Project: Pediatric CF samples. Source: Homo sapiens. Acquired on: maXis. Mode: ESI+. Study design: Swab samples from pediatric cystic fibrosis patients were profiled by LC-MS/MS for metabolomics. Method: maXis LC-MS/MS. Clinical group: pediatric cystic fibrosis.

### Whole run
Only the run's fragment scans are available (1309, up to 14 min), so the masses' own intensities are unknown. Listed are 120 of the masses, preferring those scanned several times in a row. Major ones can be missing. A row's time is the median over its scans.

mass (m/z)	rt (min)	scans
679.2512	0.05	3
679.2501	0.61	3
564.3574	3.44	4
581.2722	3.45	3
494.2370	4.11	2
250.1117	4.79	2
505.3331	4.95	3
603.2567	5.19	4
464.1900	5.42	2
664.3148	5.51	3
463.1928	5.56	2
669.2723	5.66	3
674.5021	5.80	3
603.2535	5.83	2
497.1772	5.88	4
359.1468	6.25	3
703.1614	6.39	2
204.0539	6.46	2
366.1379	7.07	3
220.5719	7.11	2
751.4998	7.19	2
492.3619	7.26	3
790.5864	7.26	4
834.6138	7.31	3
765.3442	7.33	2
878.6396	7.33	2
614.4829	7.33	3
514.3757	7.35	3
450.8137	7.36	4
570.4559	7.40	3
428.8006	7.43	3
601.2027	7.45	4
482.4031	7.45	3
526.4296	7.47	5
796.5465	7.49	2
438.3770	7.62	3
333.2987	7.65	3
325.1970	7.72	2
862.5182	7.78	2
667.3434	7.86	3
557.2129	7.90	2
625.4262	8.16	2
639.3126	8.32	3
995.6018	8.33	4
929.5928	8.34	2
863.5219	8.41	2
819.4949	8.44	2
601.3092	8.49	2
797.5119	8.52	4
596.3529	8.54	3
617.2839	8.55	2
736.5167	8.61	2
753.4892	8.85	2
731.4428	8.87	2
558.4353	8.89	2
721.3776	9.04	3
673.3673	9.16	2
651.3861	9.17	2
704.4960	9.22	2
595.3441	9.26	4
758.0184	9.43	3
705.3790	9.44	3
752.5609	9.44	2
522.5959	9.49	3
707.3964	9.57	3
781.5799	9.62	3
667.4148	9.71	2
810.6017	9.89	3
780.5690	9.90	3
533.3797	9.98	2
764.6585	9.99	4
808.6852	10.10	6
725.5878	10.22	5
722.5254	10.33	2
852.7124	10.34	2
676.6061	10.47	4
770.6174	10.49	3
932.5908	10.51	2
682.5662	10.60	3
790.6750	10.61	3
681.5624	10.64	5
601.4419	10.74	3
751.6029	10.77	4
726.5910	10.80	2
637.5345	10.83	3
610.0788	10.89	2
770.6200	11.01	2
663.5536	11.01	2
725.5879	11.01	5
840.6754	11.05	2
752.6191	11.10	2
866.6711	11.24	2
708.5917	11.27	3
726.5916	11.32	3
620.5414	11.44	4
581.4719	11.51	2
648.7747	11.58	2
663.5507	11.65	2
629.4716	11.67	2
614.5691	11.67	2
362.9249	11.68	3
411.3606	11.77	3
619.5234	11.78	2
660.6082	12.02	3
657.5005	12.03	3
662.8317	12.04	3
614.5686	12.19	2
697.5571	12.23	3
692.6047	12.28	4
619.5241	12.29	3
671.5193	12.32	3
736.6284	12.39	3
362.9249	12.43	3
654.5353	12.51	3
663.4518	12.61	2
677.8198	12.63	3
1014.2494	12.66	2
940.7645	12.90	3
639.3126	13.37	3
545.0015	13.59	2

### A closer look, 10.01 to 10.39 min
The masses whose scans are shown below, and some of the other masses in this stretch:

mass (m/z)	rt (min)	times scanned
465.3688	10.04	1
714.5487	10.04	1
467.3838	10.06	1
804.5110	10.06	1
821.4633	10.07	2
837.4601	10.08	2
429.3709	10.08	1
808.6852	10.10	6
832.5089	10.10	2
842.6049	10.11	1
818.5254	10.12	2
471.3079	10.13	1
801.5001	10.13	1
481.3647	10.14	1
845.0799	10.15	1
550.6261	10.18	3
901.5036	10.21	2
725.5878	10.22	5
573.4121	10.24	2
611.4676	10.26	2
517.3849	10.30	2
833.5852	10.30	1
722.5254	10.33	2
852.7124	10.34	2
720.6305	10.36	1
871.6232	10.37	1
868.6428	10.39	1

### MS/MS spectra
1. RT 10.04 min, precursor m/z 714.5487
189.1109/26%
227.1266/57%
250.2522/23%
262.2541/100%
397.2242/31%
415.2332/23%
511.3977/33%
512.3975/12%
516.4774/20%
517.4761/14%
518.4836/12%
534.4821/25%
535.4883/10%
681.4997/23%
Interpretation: The ion is C40H76NO9+. Class: Sphingolipids.
Peak assignments: 189.1109 C9H17O4+ | 227.1266 C12H19O4+ | 250.2522 C17H32N+ | 415.2332 C21H35O8+ | 511.3977 C30H55O6+ | 516.4774 C34H62NO2+ | 517.4761 C38H61+ | 518.4836 C38H62+•

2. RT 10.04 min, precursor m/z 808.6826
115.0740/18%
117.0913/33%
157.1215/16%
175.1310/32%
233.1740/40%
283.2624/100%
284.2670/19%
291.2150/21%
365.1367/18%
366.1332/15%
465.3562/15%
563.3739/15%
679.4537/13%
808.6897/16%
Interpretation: [M+NH4]+ of C45H90O10; a weak lead is CCCCCCCCCCCCCCCC(=O)OCCOCCOCCOCCOCCOCCOCCOCCOCCCCCCCCCCCCC or something close to it. A better scan would help confirm this.
Peak assignments: 117.0913 C6H13O2+ | 157.1215 C9H17O2+ | 233.1740 C12H25O4+ | 283.2624 C18H35O2+ | 291.2150 C15H31O5+ | 808.6897 C45H94NO10+ precursor

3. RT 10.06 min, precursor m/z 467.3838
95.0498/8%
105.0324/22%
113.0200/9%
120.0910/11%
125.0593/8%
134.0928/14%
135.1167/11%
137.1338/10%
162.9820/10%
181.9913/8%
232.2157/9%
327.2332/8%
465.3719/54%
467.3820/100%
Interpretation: Ion formula probably C30H52NaO2+. A better scan would help confirm this.

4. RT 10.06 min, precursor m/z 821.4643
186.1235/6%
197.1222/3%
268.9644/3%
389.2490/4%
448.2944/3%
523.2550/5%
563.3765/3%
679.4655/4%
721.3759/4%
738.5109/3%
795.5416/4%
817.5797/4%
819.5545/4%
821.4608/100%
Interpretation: Ion formula probably C42H70NaO14+. A better scan would help confirm this.

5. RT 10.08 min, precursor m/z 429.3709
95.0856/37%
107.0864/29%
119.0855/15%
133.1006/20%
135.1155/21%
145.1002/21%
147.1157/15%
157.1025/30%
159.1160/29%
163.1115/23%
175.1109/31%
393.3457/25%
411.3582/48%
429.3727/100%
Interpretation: The ion is C29H49O2+.

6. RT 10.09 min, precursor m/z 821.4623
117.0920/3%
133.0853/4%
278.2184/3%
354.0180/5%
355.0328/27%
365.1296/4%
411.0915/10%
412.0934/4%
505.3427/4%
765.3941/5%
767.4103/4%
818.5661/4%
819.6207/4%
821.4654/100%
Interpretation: Ion formula probably C42H70NaO14+. A better scan would help confirm this.

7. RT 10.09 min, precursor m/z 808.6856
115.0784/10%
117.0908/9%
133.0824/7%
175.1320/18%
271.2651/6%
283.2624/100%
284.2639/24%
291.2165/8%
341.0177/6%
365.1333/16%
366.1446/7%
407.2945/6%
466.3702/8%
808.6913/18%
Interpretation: [M+NH4]+ of C45H90O10; a weak lead is CCCCCCCCCCCCCCCC(=O)OCCOCCOCCOCCOCCOCCOCCOCCOCCCCCCCCCCCCC or something close to it. A better scan would help confirm this.
Peak assignments: 117.0908 C6H13O2+ | 175.1320 C9H19O3+ | 283.2624 C18H35O2+ | 291.2165 C15H31O5+ | 407.2945 C28H39O2+ | 466.3702 C24H52NO7+ | 808.6913 C45H94NO10+ precursor

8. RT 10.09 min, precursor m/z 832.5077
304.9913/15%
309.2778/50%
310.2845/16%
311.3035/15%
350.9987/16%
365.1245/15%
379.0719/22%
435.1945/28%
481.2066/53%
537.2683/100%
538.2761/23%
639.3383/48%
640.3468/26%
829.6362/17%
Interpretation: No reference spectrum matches. Formula: undetermined.

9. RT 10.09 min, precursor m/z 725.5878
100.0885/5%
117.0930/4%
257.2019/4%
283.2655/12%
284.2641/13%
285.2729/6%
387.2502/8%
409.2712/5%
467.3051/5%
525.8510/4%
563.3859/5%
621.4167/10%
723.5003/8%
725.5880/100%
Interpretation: Ion formula probably C41H82NaO8+. Another ion of the same compound would help confirm this.

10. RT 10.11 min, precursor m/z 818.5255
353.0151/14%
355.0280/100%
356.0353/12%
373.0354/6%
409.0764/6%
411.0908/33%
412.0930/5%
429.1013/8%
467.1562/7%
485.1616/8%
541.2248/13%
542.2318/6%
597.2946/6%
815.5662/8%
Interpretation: Ion formula probably C42H76NO14+. Another ion of the same compound would help confirm this.
Peak assignments: 355.0280 C14H11O11+ | 356.0353 C14H12O11+• | 409.0764 C18H17O11+ | 411.0908 C18H19O11+ | 429.1013 C18H21O12+

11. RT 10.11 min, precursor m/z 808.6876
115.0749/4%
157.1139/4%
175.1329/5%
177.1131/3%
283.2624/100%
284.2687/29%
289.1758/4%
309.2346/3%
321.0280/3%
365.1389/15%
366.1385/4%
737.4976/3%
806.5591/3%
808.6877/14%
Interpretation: Ion formula probably C45H94NO10+.
Peak assignments: 175.1329 C9H19O3+ | 283.2624 C18H35O2+ | 808.6877 C45H94NO10+ precursor
Structure candidates for C45H90O10 [M+NH4]+, most likely first: CCCCCCCCCCCCCCCC(=O)OCCOCCOCCOCCOCCOCCOCCOCCOCCCCCCCCCCCCC (0.48) | something else (0.52)

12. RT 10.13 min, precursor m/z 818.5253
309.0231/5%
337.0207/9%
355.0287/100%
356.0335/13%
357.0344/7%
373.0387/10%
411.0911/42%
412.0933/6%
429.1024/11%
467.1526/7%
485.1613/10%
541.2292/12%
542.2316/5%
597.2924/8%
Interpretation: Ion formula probably C42H76NO14+. Another ion of the same compound would help confirm this.
Peak assignments: 309.0231 C13H9O9+ | 355.0287 C14H11O11+ | 373.0387 C14H13O12+ | 411.0911 C18H19O11+ | 429.1024 C18H21O12+

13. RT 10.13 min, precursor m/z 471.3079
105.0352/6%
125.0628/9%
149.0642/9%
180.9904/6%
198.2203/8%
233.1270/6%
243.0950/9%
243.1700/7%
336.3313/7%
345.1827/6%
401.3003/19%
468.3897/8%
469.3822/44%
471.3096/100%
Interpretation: Ion formula probably C27H44NaO5+. Another ion of the same compound would help confirm this.

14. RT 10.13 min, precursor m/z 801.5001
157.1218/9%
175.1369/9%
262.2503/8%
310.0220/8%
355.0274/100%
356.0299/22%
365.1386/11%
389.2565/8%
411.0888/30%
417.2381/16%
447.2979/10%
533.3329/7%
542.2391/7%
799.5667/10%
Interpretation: Ion formula probably C42H73O14+. A better scan would help confirm this.
Peak assignments: 157.1218 C9H17O2+ | 355.0274 C14H11O11+ | 365.1386 C22H21O5+ | 411.0888 C18H19O11+ | 533.3329 C27H49O10+

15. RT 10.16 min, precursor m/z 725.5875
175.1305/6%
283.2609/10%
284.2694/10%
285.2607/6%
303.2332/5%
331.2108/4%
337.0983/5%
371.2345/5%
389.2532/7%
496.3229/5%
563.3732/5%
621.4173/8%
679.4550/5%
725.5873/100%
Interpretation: Ion formula probably C41H82NaO8+. Another ion of the same compound would help confirm this.

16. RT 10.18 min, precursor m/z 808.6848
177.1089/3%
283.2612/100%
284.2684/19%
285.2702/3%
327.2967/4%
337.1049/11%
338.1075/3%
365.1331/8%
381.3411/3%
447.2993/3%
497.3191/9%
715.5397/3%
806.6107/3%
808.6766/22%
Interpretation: Ion formula probably C45H94NO10+.
Peak assignments: 283.2612 C18H35O2+ | 808.6766 C45H94NO10+ precursor
Structure candidates for C45H90O10 [M+NH4]+, most likely first: CCCCCCCCCCCCCCCC(=O)OCCOCCOCCOCCOCCOCCOCCOCCOCCCCCCCCCCCCC (0.48) | something else (0.52)

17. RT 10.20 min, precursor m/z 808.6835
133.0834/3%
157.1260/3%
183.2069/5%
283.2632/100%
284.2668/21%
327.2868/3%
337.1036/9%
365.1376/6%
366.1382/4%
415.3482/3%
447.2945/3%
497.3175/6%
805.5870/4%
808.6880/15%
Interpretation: [M+NH4]+ of C45H90O10; a weak lead is CCCCCCCCCCCCCCCC(=O)OCCOCCOCCOCCOCCOCCOCCOCCOCCCCCCCCCCCCC or something close to it. A better scan would help confirm this.
Peak assignments: 283.2632 C18H35O2+ | 808.6880 C45H94NO10+ precursor

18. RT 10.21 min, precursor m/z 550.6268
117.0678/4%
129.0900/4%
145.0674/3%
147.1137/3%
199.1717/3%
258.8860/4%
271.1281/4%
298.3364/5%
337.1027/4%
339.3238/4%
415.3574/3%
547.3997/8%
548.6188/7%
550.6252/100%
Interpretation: Ion formula probably C38H80N+.

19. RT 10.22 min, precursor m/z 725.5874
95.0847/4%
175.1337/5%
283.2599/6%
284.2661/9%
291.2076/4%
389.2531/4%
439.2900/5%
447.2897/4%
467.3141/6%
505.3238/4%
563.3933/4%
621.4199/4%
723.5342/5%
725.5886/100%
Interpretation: Ion formula probably C41H82NaO8+. Another ion of the same compound would help confirm this.

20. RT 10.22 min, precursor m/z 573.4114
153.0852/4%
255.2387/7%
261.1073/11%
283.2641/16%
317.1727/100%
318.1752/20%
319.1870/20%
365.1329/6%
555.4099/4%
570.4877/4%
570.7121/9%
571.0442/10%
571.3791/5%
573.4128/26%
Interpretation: Ion formula probably C33H58NaO6+. A better scan would help confirm this.
Peak assignments: 317.1727 C17H26NaO4+ | 319.1870 C17H28NaO4+ | 573.4128 C33H58NaO6+ precursor

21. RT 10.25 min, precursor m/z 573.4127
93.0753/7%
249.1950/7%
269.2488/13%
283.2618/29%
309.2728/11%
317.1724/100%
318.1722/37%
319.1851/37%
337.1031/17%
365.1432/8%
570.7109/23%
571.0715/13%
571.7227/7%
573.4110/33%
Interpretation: Ion formula probably C35H57O6+.

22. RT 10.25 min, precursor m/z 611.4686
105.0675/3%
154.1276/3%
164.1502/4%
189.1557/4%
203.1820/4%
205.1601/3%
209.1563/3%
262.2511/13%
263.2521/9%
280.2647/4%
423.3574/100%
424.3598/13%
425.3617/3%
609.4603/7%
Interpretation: Ion formula probably C39H63O5+. A better scan would help confirm this. Much of the strong signal is not assigned to this ion.

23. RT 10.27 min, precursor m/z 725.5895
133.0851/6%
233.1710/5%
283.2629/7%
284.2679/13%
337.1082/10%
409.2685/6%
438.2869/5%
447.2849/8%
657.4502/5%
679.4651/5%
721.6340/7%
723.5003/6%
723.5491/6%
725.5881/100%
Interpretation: Ion formula probably C41H82NaO8+. Another ion of the same compound would help confirm this.

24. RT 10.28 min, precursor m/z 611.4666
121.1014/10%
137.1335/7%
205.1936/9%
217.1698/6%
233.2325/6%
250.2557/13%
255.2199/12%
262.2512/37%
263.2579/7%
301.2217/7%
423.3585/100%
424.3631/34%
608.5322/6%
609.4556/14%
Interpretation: Ion formula probably C39H63O5+. A better scan would help confirm this.

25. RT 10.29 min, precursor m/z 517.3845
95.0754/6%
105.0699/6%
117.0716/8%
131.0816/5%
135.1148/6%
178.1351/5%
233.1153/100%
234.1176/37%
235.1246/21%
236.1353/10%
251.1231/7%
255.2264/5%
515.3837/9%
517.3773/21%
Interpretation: Ion formula probably C30H54NaO5+. Another ion of the same compound would help confirm this.
Peak assignments: 105.0699 C8H9+

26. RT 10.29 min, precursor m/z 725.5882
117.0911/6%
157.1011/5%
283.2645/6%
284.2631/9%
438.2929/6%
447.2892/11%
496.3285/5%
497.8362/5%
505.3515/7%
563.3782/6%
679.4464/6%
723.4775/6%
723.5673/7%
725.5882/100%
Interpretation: Ion formula probably C41H82NaO8+. Another ion of the same compound would help confirm this.

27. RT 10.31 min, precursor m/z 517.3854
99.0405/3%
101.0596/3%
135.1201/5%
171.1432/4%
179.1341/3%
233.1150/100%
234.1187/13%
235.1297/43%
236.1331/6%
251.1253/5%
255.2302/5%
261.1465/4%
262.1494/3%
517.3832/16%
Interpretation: Ion formula probably C30H54NaO5+. Another ion of the same compound would help confirm this.
Peak assignments: 233.1150 C12H18NaO3+ | 235.1297 C12H20NaO3+ | 251.1253 C12H20NaO4+ | 255.2302 C16H31O2+ | 517.3832 C30H54NaO5+ precursor

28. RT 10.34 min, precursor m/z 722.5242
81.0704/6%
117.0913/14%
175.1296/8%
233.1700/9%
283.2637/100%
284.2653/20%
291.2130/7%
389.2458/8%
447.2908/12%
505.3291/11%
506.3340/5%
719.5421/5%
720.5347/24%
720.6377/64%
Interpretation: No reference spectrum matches. Formula: undetermined. Small ions: 117.0913 C6H13O2+, 81.0704 C6H9+.

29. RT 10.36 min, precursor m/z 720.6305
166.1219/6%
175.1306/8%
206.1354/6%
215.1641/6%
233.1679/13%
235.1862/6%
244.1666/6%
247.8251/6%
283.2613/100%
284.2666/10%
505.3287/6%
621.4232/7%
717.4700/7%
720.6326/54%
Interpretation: Ion formula probably C41H86NO8+. A better scan would help confirm this.
Peak assignments: 166.1219 C10H16NO+ | 215.1641 C12H23O3+ | 283.2613 C18H35O2+ | 720.6326 C41H86NO8+ precursor
Structure candidates for C41H82O8 [M+NH4]+, most likely first: CCCCCCCCCCCCCCCC(=O)OCCOCCOCCOCCOCCOCCOCCCCCCCCCCCCC (0.34) | something else (0.66)

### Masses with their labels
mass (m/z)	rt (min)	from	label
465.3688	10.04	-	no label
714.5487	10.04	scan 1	C40H76NO9+
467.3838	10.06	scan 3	tentatively C30H52NaO2+
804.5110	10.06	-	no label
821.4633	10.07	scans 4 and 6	tentatively C42H70NaO14+
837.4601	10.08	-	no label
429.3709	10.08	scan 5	probably C29H49O2+
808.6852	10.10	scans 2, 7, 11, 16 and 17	tentatively CCCCCCCCCCCCCCCC(=O)OCCOCCOCCOCCOCCOCCOCCOCCOCCCCCCCCCCCCC or an isomer, C45H90O10 [M+NH4]+, usually a lab contaminant
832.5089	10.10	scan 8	no label
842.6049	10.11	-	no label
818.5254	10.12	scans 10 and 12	tentatively C42H76NO14+
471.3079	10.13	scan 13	tentatively C27H44NaO5+
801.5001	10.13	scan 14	tentatively C42H73O14+
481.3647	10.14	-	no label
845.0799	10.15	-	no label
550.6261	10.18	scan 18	tentatively C38H80N+
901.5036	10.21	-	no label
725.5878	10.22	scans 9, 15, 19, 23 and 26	tentatively C41H82NaO8+
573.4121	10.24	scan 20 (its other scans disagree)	tentatively C33H58NaO6+
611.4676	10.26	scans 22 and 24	tentatively C39H63O5+ (the spectrum may be mixed)
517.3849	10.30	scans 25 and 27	tentatively C30H54NaO5+
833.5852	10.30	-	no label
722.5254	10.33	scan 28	no label
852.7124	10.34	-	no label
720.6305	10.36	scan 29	tentatively C41H86NO8+
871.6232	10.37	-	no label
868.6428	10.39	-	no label